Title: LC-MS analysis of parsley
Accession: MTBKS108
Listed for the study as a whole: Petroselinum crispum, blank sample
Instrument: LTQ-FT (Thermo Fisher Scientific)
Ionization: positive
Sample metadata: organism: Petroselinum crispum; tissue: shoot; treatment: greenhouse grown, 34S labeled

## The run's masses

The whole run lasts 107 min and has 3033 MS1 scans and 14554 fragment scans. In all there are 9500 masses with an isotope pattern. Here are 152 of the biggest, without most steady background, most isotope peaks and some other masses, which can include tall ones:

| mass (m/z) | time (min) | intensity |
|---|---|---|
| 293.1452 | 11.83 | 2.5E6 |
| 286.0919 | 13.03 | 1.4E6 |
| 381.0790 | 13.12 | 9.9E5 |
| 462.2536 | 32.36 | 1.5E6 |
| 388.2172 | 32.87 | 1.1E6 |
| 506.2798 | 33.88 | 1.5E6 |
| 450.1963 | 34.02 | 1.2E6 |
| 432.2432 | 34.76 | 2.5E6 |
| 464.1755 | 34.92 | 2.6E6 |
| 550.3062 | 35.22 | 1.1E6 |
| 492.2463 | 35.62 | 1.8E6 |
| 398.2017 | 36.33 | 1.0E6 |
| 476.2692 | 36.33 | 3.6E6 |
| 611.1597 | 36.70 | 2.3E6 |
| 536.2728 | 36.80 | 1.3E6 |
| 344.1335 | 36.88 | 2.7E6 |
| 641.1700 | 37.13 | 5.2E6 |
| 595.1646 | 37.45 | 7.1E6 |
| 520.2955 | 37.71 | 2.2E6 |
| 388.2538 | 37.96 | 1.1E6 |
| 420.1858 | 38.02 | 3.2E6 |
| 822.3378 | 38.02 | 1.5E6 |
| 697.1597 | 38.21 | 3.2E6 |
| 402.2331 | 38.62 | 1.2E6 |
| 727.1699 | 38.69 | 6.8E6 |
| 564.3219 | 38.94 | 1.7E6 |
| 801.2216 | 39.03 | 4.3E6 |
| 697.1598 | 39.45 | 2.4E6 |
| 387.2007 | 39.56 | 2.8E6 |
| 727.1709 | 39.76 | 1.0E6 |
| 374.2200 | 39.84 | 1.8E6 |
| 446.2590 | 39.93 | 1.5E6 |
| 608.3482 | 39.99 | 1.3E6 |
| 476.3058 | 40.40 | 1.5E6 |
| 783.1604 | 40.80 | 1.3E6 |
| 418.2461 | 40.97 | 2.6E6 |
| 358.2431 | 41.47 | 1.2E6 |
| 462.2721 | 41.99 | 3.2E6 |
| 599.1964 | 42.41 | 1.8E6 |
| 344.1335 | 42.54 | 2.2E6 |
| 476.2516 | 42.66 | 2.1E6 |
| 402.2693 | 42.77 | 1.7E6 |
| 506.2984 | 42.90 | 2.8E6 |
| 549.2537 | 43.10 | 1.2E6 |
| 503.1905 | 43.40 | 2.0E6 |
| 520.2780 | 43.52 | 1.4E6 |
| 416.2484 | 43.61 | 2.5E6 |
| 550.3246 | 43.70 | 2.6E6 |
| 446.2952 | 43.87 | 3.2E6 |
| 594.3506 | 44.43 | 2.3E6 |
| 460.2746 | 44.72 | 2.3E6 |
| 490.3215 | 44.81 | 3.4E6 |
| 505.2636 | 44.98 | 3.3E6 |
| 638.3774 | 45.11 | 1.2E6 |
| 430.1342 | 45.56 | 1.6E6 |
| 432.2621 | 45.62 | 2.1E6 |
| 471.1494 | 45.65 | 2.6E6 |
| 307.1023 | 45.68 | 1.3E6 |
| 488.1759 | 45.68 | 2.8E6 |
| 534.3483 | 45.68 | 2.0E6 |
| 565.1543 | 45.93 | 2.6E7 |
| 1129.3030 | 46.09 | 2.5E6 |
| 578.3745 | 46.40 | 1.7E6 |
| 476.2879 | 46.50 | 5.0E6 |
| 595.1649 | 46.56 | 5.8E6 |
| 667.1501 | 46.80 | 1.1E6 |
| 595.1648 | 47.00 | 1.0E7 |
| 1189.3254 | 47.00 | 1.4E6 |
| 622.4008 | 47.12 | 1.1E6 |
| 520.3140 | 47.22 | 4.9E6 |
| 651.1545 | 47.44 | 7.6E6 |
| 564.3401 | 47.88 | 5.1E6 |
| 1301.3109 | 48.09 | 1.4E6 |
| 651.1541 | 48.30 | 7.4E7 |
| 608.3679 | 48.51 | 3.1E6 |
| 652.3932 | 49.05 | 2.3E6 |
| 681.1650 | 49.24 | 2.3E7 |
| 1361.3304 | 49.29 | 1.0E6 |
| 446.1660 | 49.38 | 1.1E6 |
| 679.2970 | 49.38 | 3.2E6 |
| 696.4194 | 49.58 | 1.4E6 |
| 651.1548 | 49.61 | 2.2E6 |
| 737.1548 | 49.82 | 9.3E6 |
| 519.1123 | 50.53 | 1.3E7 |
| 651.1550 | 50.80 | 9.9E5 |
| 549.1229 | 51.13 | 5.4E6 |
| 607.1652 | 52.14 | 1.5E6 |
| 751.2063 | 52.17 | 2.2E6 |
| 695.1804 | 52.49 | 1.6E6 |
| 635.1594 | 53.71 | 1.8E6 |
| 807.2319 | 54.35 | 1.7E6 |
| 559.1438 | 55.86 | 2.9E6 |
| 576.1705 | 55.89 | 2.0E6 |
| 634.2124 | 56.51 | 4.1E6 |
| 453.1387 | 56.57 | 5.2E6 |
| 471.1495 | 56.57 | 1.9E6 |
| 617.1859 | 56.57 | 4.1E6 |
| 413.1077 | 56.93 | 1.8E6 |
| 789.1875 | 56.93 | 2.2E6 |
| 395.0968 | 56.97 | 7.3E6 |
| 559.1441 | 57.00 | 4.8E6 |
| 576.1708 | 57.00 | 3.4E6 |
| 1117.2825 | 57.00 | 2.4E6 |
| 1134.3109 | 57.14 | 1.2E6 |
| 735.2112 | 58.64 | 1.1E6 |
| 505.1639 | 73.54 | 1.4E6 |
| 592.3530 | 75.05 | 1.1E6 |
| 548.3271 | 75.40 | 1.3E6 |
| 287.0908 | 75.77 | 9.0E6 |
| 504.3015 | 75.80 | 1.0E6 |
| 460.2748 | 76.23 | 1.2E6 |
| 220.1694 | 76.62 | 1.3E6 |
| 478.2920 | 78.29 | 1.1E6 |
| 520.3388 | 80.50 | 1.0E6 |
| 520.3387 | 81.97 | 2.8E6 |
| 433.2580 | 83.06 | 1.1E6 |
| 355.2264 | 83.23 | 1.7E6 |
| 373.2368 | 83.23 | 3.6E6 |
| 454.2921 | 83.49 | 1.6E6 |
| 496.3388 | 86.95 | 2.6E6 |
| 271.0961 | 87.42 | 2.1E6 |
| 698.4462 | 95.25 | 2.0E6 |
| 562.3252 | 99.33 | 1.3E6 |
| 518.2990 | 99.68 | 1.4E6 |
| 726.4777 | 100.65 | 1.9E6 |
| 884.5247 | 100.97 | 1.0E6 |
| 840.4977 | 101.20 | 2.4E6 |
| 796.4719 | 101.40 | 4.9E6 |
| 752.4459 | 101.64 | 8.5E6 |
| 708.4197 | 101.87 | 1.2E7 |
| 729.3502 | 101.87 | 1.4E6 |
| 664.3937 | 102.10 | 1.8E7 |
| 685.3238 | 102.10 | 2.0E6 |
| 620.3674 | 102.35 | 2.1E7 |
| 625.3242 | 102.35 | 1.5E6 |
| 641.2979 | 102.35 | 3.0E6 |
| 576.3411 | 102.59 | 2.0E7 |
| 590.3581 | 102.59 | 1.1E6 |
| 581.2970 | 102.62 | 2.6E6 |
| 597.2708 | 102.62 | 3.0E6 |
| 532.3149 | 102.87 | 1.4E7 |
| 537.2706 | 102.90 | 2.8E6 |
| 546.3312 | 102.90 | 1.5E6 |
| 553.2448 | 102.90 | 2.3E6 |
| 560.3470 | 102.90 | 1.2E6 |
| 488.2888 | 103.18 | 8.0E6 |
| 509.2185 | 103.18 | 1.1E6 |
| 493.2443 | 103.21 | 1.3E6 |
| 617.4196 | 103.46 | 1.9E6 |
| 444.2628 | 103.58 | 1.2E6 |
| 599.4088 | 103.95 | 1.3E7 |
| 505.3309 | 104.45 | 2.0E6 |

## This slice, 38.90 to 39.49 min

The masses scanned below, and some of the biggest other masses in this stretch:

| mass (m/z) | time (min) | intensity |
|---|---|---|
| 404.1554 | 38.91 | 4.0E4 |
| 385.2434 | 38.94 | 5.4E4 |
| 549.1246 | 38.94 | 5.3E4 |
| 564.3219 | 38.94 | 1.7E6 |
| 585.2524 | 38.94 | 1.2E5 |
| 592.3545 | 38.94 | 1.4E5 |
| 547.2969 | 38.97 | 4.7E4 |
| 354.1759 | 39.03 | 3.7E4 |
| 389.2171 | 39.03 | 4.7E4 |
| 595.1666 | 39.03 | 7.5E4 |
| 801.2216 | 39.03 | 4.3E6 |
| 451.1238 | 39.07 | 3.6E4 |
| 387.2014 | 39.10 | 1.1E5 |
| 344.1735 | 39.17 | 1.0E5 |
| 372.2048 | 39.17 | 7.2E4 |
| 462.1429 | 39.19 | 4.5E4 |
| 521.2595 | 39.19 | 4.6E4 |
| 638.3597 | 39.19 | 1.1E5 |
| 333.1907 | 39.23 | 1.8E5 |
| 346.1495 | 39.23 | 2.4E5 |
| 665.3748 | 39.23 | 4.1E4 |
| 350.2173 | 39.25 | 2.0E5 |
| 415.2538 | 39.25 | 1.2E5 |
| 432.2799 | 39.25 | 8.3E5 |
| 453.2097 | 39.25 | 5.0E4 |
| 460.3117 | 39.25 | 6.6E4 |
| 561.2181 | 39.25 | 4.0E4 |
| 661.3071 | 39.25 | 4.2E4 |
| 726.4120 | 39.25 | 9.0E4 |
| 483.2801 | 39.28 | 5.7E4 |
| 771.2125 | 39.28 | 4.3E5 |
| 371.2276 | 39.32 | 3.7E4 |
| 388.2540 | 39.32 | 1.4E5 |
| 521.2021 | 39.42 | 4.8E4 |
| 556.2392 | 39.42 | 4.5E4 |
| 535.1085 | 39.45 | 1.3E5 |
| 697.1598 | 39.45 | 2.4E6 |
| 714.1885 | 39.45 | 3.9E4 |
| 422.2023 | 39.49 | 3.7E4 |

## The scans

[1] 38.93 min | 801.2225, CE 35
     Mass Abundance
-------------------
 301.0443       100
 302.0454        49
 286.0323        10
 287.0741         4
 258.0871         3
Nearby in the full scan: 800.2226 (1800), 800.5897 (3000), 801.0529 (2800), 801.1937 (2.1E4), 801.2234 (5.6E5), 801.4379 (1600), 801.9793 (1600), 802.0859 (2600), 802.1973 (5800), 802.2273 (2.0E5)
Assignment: Composition C38H41O19+; not identified further. A better scan would help confirm this. Much of the strong signal is not assigned to this ion.

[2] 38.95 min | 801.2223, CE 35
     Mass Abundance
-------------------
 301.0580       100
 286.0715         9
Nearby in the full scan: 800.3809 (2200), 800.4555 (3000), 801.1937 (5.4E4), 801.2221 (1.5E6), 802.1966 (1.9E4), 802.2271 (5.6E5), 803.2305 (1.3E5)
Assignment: Composition C38H41O19+; not identified further. A better scan would help confirm this.

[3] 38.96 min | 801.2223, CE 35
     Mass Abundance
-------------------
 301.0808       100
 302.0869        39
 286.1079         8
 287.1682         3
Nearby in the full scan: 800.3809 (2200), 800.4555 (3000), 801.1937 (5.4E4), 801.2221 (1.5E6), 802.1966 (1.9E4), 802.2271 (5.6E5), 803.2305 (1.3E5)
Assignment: Composition C38H41O19+; not identified further. A better scan would help confirm this. Much of the strong signal is not assigned to this ion.

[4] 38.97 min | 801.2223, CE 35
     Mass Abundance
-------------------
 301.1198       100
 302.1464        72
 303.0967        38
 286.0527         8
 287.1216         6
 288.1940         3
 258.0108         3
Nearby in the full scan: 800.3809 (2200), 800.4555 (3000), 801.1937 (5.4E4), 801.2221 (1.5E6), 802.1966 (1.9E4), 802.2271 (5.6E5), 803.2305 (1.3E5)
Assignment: Composition C38H41O19+; not identified further. A better scan would help confirm this. Much of the strong signal is not assigned to this ion.

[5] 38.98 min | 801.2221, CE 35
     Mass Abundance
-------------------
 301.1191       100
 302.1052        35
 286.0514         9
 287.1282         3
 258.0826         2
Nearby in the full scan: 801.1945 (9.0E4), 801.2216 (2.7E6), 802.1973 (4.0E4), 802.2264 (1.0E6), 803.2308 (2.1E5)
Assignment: Composition C38H41O19+; not identified further. A better scan would help confirm this. Much of the strong signal is not assigned to this ion.

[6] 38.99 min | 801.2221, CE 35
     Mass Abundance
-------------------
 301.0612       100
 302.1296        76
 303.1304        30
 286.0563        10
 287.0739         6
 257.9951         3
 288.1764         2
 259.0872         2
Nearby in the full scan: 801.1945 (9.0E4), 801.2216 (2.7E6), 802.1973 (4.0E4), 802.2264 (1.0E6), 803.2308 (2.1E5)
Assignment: Composition C38H41O19+; not identified further. A better scan would help confirm this.

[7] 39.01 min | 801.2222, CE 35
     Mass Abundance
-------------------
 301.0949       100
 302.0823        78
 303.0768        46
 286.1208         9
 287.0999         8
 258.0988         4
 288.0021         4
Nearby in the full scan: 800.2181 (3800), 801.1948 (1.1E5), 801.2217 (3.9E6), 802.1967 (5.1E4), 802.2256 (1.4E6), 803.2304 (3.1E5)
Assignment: Composition C38H41O19+; not identified further. A better scan would help confirm this. Much of the strong signal is not assigned to this ion.

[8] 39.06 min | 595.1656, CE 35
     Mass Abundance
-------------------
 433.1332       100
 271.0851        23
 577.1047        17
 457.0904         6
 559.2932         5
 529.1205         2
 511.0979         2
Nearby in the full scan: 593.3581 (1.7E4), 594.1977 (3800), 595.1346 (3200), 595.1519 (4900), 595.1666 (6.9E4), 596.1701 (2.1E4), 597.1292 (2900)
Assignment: Composition C27H31O15+; not identified further. A better scan would help confirm this. (p = 0.97).
Peak assignments: m/z 433.1332 C18H25O12+ loss of C9H6O3

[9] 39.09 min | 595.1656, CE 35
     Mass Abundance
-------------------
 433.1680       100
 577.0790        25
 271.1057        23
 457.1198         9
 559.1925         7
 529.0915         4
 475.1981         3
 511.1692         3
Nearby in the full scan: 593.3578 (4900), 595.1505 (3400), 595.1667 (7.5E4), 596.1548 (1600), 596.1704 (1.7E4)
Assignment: Ion formula probably C27H31O15+. A better scan would help confirm this.

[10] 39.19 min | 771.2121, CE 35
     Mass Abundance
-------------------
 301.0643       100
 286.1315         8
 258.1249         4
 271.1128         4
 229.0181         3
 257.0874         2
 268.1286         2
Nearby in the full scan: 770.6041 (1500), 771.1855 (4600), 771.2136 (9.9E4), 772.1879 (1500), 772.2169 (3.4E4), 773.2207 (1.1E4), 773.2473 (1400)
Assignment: Ion formula probably C37H39O18+. (p = 0.55)

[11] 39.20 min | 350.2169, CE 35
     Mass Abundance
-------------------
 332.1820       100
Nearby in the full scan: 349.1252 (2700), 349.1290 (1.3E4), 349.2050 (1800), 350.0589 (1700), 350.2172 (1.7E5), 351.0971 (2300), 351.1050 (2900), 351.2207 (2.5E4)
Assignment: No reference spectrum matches. Ranked ion formulas (unconfirmed): C16H32NO7+ 0.70.

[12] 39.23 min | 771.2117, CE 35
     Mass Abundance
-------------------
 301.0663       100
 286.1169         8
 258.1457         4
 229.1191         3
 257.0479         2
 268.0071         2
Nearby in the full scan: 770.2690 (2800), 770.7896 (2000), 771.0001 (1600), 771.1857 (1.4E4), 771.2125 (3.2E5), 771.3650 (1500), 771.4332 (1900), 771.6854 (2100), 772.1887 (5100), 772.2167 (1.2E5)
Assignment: Ion formula probably C37H39O18+.

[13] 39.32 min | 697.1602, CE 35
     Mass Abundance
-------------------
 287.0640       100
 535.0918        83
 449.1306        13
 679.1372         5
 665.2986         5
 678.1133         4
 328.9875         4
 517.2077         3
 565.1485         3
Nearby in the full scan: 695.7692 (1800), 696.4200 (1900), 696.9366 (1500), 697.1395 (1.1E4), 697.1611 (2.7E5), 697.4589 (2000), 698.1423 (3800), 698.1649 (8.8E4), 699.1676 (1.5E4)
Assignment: Composition C30H33O19+; not identified further. A better scan would help confirm this. Much of the strong signal is not assigned to this ion.

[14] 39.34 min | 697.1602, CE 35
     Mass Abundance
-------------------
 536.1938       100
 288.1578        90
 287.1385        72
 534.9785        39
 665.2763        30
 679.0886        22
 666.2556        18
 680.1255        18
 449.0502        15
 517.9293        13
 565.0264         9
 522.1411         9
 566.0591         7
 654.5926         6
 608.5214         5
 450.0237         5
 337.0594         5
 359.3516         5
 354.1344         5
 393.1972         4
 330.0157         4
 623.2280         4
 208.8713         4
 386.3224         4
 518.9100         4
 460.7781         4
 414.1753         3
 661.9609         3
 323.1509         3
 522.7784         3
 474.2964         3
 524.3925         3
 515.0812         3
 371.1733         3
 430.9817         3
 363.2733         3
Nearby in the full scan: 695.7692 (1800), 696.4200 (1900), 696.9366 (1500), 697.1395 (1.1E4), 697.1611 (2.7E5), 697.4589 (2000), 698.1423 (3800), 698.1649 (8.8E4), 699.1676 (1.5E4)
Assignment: Composition C30H33O19+; not identified further. A better scan would help confirm this. Much of the strong signal is not assigned to this ion.

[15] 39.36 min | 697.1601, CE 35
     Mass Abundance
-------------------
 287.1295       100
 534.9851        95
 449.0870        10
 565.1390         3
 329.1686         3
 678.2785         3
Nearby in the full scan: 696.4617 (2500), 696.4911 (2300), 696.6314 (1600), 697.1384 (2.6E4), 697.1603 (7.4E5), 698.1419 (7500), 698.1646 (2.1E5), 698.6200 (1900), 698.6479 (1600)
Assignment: Composition C30H33O19+; not identified further. A better scan would help confirm this. Much of the strong signal is not assigned to this ion.

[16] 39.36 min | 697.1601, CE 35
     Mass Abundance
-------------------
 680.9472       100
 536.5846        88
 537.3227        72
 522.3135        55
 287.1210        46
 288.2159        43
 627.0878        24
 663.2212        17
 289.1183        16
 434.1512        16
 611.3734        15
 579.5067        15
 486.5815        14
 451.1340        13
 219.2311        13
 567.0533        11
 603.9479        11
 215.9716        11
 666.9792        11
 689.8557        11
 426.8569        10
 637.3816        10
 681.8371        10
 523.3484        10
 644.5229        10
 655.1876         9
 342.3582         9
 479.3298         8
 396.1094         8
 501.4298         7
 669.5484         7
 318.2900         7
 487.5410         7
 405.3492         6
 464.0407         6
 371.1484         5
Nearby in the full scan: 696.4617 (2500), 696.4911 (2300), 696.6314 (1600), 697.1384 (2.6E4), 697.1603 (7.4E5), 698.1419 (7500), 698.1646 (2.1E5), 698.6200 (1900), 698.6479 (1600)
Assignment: Composition C30H33O19+; not identified further. A better scan would help confirm this. Much of the strong signal is not assigned to this ion.

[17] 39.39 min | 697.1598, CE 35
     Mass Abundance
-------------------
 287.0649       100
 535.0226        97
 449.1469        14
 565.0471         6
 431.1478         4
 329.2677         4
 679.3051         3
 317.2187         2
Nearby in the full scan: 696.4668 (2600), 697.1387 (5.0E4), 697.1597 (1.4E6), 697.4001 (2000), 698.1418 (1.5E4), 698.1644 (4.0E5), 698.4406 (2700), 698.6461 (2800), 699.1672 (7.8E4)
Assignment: Composition C30H33O19+; not identified further. A better scan would help confirm this.

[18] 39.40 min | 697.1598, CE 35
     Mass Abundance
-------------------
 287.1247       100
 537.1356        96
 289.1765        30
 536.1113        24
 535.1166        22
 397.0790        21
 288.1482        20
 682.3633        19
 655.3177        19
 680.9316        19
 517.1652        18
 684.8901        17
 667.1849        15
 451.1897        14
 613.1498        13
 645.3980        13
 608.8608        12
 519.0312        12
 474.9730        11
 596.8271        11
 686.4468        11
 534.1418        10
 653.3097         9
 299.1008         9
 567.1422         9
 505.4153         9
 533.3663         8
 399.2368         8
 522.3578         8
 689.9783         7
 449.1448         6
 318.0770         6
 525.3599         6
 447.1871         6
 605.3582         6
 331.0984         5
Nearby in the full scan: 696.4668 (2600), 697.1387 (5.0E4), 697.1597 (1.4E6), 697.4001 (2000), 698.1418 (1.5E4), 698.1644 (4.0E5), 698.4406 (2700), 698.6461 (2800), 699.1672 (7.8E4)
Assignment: Composition C30H33O19+; not identified further. A better scan would help confirm this. Much of the strong signal is not assigned to this ion.

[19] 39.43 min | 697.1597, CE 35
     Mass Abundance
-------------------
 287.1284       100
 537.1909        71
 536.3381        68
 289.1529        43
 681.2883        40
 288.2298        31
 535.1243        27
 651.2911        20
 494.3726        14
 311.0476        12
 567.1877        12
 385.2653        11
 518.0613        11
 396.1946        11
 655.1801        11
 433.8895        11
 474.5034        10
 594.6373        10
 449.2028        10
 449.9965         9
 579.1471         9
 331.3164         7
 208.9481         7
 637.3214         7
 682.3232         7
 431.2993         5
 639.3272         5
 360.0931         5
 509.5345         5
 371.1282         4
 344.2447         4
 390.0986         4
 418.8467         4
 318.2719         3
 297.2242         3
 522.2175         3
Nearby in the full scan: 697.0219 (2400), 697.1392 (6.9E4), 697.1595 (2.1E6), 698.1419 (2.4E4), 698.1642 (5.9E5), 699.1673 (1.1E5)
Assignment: Composition C30H33O19+; not identified further. A better scan would help confirm this. Much of the strong signal is not assigned to this ion.

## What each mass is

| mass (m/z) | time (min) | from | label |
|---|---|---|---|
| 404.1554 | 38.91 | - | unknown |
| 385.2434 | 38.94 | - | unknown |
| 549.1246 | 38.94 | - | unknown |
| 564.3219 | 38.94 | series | probably a PEG-type polymer or detergent, in a series with steps of C2H4O |
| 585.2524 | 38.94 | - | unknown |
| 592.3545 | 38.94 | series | probably a PEG-type polymer or detergent, in a series with steps of C2H4O |
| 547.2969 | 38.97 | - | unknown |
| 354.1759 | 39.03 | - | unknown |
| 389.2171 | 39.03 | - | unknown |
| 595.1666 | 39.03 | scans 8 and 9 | probably C27H31O15+ |
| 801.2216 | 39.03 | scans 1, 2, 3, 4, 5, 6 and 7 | probably C38H41O19+ (the spectrum may be mixed) |
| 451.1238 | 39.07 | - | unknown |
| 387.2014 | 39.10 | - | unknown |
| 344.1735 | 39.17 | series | probably a PEG-type polymer or detergent, in a series with steps of C2H4O |
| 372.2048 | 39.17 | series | probably a PEG-type polymer or detergent, in a series with steps of C2H4O |
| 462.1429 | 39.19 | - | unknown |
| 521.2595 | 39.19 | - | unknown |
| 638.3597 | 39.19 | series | probably a PEG-type polymer or detergent, in a series with steps of C2H4O |
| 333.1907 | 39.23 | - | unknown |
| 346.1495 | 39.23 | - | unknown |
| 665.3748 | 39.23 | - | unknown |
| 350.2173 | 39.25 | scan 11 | unknown |
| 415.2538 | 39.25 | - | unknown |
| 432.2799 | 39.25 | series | probably a PEG-type polymer or detergent, in a series with steps of C2H4O |
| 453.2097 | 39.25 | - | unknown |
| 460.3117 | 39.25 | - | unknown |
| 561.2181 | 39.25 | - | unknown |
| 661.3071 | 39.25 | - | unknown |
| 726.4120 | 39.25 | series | probably a PEG-type polymer or detergent, in a series with steps of C2H4O |
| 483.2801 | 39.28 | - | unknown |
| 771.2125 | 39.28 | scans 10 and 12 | tentatively C37H39O18+ |
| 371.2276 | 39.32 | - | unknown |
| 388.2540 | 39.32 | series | probably a PEG-type polymer or detergent, in a series with steps of C2H4O |
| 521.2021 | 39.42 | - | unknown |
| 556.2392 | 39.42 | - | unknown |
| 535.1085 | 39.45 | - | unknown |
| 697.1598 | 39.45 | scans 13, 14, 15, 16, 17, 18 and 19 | probably C30H33O19+ (the spectrum may be mixed) |
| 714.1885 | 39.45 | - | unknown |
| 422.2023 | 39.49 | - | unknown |